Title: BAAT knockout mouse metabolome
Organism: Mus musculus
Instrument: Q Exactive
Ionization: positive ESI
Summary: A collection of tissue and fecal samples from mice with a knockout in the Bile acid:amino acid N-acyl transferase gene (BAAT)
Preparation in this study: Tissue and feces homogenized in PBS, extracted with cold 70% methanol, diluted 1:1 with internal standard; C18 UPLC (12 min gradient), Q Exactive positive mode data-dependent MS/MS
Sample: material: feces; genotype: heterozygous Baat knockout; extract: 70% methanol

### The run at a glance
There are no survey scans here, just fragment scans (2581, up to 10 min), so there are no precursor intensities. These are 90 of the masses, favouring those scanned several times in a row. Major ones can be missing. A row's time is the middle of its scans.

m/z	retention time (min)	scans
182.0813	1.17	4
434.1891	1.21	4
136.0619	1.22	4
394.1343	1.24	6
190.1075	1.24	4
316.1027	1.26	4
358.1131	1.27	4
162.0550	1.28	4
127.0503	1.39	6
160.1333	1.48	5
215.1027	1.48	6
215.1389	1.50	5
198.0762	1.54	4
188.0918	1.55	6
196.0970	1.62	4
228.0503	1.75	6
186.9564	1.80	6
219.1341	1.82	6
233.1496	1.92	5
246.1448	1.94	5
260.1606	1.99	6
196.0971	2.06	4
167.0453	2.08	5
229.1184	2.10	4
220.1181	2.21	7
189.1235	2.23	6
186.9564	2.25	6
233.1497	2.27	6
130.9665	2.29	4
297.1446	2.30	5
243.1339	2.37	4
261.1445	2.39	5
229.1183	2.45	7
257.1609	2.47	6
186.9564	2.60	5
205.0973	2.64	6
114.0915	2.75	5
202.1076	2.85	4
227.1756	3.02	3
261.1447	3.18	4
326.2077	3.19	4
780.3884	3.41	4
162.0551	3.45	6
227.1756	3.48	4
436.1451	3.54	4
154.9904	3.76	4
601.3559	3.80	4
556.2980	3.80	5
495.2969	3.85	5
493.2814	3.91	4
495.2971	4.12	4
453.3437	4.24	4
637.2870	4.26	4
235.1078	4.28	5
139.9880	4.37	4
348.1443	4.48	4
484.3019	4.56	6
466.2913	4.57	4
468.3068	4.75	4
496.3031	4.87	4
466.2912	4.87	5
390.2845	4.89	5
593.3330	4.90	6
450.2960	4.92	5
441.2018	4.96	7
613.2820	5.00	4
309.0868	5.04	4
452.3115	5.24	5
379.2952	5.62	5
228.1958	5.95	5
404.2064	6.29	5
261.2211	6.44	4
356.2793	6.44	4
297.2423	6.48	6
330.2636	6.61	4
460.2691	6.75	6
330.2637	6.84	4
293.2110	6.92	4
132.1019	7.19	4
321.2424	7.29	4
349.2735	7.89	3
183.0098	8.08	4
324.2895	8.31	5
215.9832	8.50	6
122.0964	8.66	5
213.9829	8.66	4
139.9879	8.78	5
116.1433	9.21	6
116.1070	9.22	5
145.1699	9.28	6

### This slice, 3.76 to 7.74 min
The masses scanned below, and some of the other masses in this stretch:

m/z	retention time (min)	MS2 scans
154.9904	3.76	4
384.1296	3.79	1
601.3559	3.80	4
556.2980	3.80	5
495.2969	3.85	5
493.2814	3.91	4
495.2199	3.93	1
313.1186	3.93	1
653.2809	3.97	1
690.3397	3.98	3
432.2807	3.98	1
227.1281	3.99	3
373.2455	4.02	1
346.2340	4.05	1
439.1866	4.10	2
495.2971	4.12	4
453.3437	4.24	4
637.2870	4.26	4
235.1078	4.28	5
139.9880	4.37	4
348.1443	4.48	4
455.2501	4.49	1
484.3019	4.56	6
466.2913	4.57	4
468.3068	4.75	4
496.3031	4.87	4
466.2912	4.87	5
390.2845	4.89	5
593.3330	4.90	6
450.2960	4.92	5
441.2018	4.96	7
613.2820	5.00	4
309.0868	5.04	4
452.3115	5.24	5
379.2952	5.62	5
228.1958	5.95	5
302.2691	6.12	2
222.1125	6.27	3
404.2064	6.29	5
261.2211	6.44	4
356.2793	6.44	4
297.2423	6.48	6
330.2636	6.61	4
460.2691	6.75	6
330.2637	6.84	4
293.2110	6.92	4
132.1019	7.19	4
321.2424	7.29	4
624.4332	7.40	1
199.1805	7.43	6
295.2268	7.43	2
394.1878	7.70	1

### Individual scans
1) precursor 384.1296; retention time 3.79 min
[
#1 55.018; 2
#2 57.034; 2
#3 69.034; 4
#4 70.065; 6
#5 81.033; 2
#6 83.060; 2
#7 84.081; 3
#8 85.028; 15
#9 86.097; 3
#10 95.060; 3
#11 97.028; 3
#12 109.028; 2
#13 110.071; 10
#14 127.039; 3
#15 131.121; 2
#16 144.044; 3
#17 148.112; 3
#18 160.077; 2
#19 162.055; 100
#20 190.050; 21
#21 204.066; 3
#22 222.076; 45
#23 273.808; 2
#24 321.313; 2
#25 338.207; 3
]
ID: Precursor loses C6H10O5 to 222.076. Fragment formulas: 222.076 C11H12NO4+, 190.050 C10H8NO3+, 162.055 C9H8NO2+. Likely formula C17H21NO9 ([M+H]+, ion C17H22NO9+).

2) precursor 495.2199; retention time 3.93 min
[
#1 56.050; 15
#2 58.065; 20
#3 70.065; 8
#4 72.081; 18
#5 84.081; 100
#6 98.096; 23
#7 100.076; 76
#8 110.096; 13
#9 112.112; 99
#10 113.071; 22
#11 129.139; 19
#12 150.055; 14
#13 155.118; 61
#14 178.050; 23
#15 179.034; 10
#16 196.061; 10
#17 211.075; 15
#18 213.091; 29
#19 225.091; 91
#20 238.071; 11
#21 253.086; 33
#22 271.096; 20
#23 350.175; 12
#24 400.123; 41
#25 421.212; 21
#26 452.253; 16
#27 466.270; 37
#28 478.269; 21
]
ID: By mass alone: 155.118 C8H15N2O+, 112.112 C7H14N+, 100.076 C5H10NO+, 98.096 C6H12N+, 84.081 C5H10N+. Candidate ion formulas, none certain: C20H35N2O12+, score 0.11; C21H31N6O8+, score 0.09.

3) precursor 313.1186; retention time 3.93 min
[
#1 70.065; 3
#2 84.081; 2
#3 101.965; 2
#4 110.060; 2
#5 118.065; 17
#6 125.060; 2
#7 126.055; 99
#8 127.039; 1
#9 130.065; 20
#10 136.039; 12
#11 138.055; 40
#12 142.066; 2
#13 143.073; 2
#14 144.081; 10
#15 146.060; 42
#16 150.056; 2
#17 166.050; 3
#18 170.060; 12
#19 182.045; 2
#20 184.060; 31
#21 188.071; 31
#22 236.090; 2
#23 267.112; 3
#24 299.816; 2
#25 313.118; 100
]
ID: Fragments: 146.060 C9H8NO+, 126.055 C6H8NO2+. Tentatively Calipyridone C, Cc1cc(O)cc(=O)n1C(Cc1c[nH]c2ccccc12)C(=O)O (C17H16N2O4, [M+H]+).
Chance of each structure for C17H16N2O4 [M+H]+:
  Calipyridone C, Cc1cc(O)cc(=O)n1C(Cc1c[nH]c2ccccc12)C(=O)O: 53%
  none of these: 47%

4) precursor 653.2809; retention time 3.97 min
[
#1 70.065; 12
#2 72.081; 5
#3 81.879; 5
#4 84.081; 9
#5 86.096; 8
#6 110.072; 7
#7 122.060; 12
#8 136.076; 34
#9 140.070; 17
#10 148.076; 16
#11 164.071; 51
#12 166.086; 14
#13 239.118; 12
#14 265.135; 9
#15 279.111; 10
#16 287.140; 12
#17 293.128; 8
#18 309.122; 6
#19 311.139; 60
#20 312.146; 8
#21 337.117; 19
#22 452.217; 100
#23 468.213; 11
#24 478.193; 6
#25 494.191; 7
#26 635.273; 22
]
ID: Tentative composition C33H41N4O10+.

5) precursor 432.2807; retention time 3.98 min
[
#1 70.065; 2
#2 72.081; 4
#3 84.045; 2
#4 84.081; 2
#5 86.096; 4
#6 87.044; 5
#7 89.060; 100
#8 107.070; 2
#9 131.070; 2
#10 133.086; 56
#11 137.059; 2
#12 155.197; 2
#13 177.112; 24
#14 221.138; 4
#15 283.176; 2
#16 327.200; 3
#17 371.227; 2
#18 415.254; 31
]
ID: Precursor loses NH3 to 415.254. Assigned product ions: 415.254 C18H39O10+, 221.138 C10H21O5+, 177.112 C8H17O4+, 133.086 C6H13O3+, 89.060 C4H9O2+, 87.044 C4H7O2+. [M+NH4]+ of C18H38O10, probably Nonaethylene glycol, OCCOCCOCCOCCOCCOCCOCCOCCOCCO. Likely class: Organooxygen compounds.
Chance of each structure for C18H38O10 [M+NH4]+:
  Nonaethylene glycol, OCCOCCOCCOCCOCCOCCOCCOCCOCCO: 88%
  none of these: 12%

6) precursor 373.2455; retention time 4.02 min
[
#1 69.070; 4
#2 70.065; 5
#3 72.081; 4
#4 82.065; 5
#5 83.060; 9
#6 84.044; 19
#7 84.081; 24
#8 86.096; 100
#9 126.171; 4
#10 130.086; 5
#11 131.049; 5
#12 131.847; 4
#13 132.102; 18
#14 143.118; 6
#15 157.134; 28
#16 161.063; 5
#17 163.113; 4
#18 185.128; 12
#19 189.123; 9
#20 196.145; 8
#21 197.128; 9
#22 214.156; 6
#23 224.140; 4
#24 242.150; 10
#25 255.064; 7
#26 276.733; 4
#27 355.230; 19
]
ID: Peaks explained: 157.134 C8H17N2O+, 86.096 C5H12N+. Likely formula C17H32N4O5 ([M+H]+, ion C17H33N4O5+).

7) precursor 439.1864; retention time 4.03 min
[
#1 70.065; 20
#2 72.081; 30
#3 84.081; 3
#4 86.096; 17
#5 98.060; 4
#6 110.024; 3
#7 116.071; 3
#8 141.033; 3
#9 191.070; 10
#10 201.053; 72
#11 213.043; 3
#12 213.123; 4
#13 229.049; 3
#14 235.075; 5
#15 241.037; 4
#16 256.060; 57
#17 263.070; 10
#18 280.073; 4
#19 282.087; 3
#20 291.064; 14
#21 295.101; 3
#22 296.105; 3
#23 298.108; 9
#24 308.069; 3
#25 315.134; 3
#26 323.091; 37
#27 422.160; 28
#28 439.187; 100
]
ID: Precursor loses NH3 to 422.160. Assigned product ions: 323.091 C19H15O5+, 256.060 C14H10NO4+. Likely formula C24H26N2O6 ([M+H]+, ion C24H27N2O6+).

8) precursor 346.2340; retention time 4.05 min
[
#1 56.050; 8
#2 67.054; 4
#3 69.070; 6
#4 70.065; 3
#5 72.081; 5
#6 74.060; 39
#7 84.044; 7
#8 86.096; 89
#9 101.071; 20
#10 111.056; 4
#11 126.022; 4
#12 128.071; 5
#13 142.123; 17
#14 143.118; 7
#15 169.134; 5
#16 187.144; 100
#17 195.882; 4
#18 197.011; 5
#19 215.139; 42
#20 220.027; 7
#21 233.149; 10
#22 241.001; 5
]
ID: Assigned ions: 215.139 C10H19N2O3+, 187.144 C9H19N2O2+, 142.123 C8H16NO+, 101.071 C4H9N2O+, 86.096 C5H12N+, 74.060 C3H8NO+. Likely formula C16H31N3O5 ([M+H]+, ion C16H32N3O5+). Likely class: Polypeptides.
Chance of each structure for C16H31N3O5 [M+H]+:
  Thr-Ile-Ile, CCC(C)C(NC(=O)C(NC(=O)C(N)C(C)O)C(C)CC)C(=O)O: 13%
  Thr-Ile-Leu, CCC(C)C(NC(=O)C(N)C(C)O)C(=O)NC(CC(C)C)C(=O)O: 7%
  Thr-Leu-Ile, CCC(C)C(NC(=O)C(CC(C)C)NC(=O)C(N)C(C)O)C(=O)O: 5%
  none of these: 75%

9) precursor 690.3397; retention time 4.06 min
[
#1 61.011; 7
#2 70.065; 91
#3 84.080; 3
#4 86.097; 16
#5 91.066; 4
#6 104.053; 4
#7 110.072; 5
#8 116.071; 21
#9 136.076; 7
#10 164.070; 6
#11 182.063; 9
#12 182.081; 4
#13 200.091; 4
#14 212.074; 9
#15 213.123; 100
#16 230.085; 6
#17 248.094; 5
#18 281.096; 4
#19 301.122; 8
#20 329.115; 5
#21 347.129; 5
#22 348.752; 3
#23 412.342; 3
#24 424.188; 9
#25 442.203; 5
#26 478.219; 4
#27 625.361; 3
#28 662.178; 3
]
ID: Fragments: 213.123 C10H17N2O3+, 116.071 C5H10NO2+, 86.097 C5H12N+, 70.065 C4H8N+. Likely formula C30H51N5O11S ([M+H]+, ion C30H52N5O11S+).
Chance of each structure for C30H51N5O11S [M+H]+:
  CSCCC(NCC(=O)C(O)C(O)C(O)CO)C(=O)NC(C)C(=O)NC(CC(C)C)C(=O)N1CCCC1C(=O)N1CCCC1C(=O)O (in silico): 20%
  none of these: 80%

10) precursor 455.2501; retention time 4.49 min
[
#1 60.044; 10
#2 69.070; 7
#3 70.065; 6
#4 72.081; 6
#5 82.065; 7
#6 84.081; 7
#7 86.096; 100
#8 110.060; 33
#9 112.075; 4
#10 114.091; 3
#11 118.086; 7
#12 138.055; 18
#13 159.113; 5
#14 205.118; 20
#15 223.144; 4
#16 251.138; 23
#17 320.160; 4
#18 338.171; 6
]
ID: Fragment formulas: 110.060 C6H8NO+, 86.096 C5H12N+. Likely formula C21H34N4O7 ([M+H]+, ion C21H35N4O7+). Likely class: Carboxylic acids and derivatives.

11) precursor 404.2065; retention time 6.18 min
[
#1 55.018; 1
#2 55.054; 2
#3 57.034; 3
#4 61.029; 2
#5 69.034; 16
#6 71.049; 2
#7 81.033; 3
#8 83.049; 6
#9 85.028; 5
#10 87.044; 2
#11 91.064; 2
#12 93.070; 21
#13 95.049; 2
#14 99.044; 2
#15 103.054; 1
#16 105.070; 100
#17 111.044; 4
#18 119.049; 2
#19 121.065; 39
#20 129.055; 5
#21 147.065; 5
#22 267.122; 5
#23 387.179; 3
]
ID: Assigned product ions: 121.065 C8H9O+, 105.070 C8H9+, 93.070 C7H9+, 69.034 C4H5O+. Likely formula C22H26O6 ([M+NH4]+, ion C22H30NO6+).
Chance of each structure for C22H26O6 [M+NH4]+:
  Cc1ccc(C2OC3COC(c4ccc(C)cc4)OC3C(C(O)CO)O2)cc1: 47%
  Cc1ccc(C2OCC(C(O)C(O)C3COC(c4ccc(C)cc4)O3)O2)cc1: 9%
  Cc1ccccc1C1OC2COC(c3ccccc3C)OC2C(C(O)CO)O1: 4%
  Cc1ccc(C2OCC(C3OC(c4ccc(C)cc4)OC3C(O)CO)O2)cc1: 3%
  none of these: 37%

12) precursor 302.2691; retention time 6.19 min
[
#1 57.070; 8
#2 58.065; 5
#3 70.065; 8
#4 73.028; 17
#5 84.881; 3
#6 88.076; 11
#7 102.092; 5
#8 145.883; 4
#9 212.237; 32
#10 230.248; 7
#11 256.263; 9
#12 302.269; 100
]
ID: Assigned ions: 256.263 C16H34NO+, 212.237 C14H30N+, 88.076 C4H10NO+, 73.028 C3H5O2+, 70.065 C4H8N+, 57.070 C4H9+. Ion formula C17H36NO3+; adduct and structure open.

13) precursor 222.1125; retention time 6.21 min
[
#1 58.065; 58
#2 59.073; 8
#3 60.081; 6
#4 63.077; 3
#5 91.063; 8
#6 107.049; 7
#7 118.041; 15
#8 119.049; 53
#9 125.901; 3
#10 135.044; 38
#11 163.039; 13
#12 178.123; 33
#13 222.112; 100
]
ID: Fragments: 178.123 C11H16NO+, 135.044 C8H7O2+, 119.049 C8H7O+, 58.065 C3H8N+. Ion formula C12H16NO3+; adduct and structure open.

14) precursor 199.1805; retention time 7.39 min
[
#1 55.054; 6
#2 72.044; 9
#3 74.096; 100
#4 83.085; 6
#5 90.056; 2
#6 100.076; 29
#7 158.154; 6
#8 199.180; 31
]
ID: Fragments: 158.154 C9H20NO+, 100.076 C5H10NO+, 83.085 C6H11+, 74.096 C4H12N+, 72.044 C3H6NO+, 55.054 C4H7+. Likely formula C11H22N2O ([M+H]+, ion C11H23N2O+). Likely class: Organic carbonic acids and derivatives.
Chance of each structure for C11H22N2O [M+H]+:
  3-cyclohexyl-1,1-diethylurea, CCN(CC)C(=O)NC1CCCCC1: 20%
  none of these: 80%

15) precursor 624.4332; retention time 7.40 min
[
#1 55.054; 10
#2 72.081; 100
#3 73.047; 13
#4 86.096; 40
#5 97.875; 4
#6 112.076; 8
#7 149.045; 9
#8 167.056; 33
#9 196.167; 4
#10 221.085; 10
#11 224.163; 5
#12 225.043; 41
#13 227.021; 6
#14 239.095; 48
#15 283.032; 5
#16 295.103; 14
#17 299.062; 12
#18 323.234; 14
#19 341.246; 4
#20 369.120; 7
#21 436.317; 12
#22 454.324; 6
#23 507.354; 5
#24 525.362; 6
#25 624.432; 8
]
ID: Fragments: 436.317 C24H42N3O4+, 299.062 C10H11N4O7+, 295.103 C12H15N4O5+, 86.096 C5H12N+, 72.081 C4H10N+, 55.054 C4H7+. Tentative composition C32H58N5O7+.
Chance of each structure for C32H57N5O7 [M+H]+:
  Chrysogeamide B, CCCCCCC(C)C1CC(=O)NCC(=O)NC(C(C)C)C(=O)NC(CC(C)C)C(=O)NC(C)C(=O)NC(C(C)C)C(=O)O1: 20%
  none of these: 80%

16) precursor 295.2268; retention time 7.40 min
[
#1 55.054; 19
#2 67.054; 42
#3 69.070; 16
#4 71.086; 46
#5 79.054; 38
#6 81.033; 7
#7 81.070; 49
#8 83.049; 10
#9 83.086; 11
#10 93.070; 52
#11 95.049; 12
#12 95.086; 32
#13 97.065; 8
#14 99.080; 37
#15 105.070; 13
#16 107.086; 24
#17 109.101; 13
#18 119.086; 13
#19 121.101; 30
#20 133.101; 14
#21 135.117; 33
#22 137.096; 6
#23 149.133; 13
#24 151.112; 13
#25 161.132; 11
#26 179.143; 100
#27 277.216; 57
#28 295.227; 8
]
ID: Fragment formulas: 277.216 C18H29O2+, 179.143 C12H19O+, 93.070 C7H9+, 81.070 C6H9+, 71.086 C5H11+, 67.054 C5H7+. Likely formula C18H30O3 ([M+H]+, ion C18H31O3+).

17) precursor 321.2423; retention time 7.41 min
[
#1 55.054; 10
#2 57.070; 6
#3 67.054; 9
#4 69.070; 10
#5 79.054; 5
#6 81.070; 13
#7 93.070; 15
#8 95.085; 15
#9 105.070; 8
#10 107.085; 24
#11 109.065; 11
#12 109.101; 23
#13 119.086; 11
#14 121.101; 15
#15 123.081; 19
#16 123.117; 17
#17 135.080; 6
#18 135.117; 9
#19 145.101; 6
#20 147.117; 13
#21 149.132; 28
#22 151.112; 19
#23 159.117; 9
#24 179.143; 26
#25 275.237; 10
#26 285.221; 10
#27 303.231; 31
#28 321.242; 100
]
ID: Assigned product ions: 303.231 C20H31O2+, 179.143 C12H19O+, 149.132 C11H17+, 107.085 C8H11+. Ion formula C20H33O3+; adduct and structure open.

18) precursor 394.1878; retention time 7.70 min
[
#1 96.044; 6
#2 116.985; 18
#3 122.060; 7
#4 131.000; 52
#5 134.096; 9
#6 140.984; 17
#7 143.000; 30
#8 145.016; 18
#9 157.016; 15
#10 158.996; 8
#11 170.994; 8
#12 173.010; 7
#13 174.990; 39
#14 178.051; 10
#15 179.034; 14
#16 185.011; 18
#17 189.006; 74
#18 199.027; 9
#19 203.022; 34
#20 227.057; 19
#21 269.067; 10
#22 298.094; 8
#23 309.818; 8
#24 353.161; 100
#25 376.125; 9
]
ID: By mass alone: 134.096 C9H12N+, 122.060 C7H8NO+, 96.044 C5H6NO+.

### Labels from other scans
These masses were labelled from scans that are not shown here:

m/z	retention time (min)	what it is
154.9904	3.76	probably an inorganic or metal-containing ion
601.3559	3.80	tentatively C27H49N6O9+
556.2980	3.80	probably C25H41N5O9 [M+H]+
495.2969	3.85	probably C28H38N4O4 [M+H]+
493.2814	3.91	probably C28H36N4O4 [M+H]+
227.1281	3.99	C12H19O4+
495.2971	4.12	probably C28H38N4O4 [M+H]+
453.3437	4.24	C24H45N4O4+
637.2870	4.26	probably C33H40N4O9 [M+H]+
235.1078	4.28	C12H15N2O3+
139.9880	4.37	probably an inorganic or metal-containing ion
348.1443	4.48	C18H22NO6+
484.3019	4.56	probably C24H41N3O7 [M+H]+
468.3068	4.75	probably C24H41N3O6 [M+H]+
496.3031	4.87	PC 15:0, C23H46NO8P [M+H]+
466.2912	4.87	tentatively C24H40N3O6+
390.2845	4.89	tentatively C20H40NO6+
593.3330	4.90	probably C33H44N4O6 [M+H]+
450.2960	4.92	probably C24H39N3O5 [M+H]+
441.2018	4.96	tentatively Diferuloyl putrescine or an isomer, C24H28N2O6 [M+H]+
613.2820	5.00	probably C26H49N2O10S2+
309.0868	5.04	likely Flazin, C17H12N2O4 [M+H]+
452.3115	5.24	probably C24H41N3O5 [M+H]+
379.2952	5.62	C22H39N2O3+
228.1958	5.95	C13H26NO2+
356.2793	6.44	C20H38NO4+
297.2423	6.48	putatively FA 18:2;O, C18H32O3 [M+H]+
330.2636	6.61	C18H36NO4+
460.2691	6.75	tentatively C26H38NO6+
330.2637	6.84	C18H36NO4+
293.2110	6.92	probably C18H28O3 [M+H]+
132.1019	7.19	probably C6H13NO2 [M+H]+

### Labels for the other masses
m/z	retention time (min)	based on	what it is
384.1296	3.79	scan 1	probably C17H21NO9 [M+H]+
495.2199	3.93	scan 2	no label
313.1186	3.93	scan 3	tentatively Calipyridone C, C17H16N2O4 [M+H]+
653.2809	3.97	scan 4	tentatively C33H41N4O10+
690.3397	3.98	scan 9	probably C30H51N5O11S [M+H]+
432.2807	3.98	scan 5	likely Nonaethylene glycol, C18H38O10 [M+NH4]+, usually a lab contaminant
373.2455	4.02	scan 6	probably C17H32N4O5 [M+H]+
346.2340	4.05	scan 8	probably C16H31N3O5 [M+H]+
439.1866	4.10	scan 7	probably C24H26N2O6 [M+H]+
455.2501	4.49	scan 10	probably C21H34N4O7 [M+H]+
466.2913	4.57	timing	probably [M+H-H2O]+ of the molecule that gives 484.3019 (C24H41N3O7)
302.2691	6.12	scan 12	C17H36NO3+
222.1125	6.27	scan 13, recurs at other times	C12H16NO3+ (perhaps background, or a peak's tail)
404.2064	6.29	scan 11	probably C22H26O6 [M+NH4]+
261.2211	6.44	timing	probably [M+H-2H2O]+ of the molecule that gives 297.2423 (putatively FA 18:2;O)
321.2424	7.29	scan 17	C20H33O3+
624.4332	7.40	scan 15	tentatively C32H58N5O7+
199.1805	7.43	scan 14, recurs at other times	probably C11H22N2O [M+H]+ (perhaps background, or a peak's tail)
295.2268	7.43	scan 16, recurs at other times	probably C18H30O3 [M+H]+ (perhaps background, or a peak's tail)
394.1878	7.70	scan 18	no label

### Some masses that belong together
- At 4.56 min, 2 masses probably come from one molecule, C24H41N3O7: 484.3019 [M+H]+ and 466.2913 [M+H-H2O]+.
- At 6.48 min, 2 masses probably come from one molecule, putatively FA 18:2;O (C18H32O3): 297.2423 [M+H]+ and 261.2211 [M+H-2H2O]+.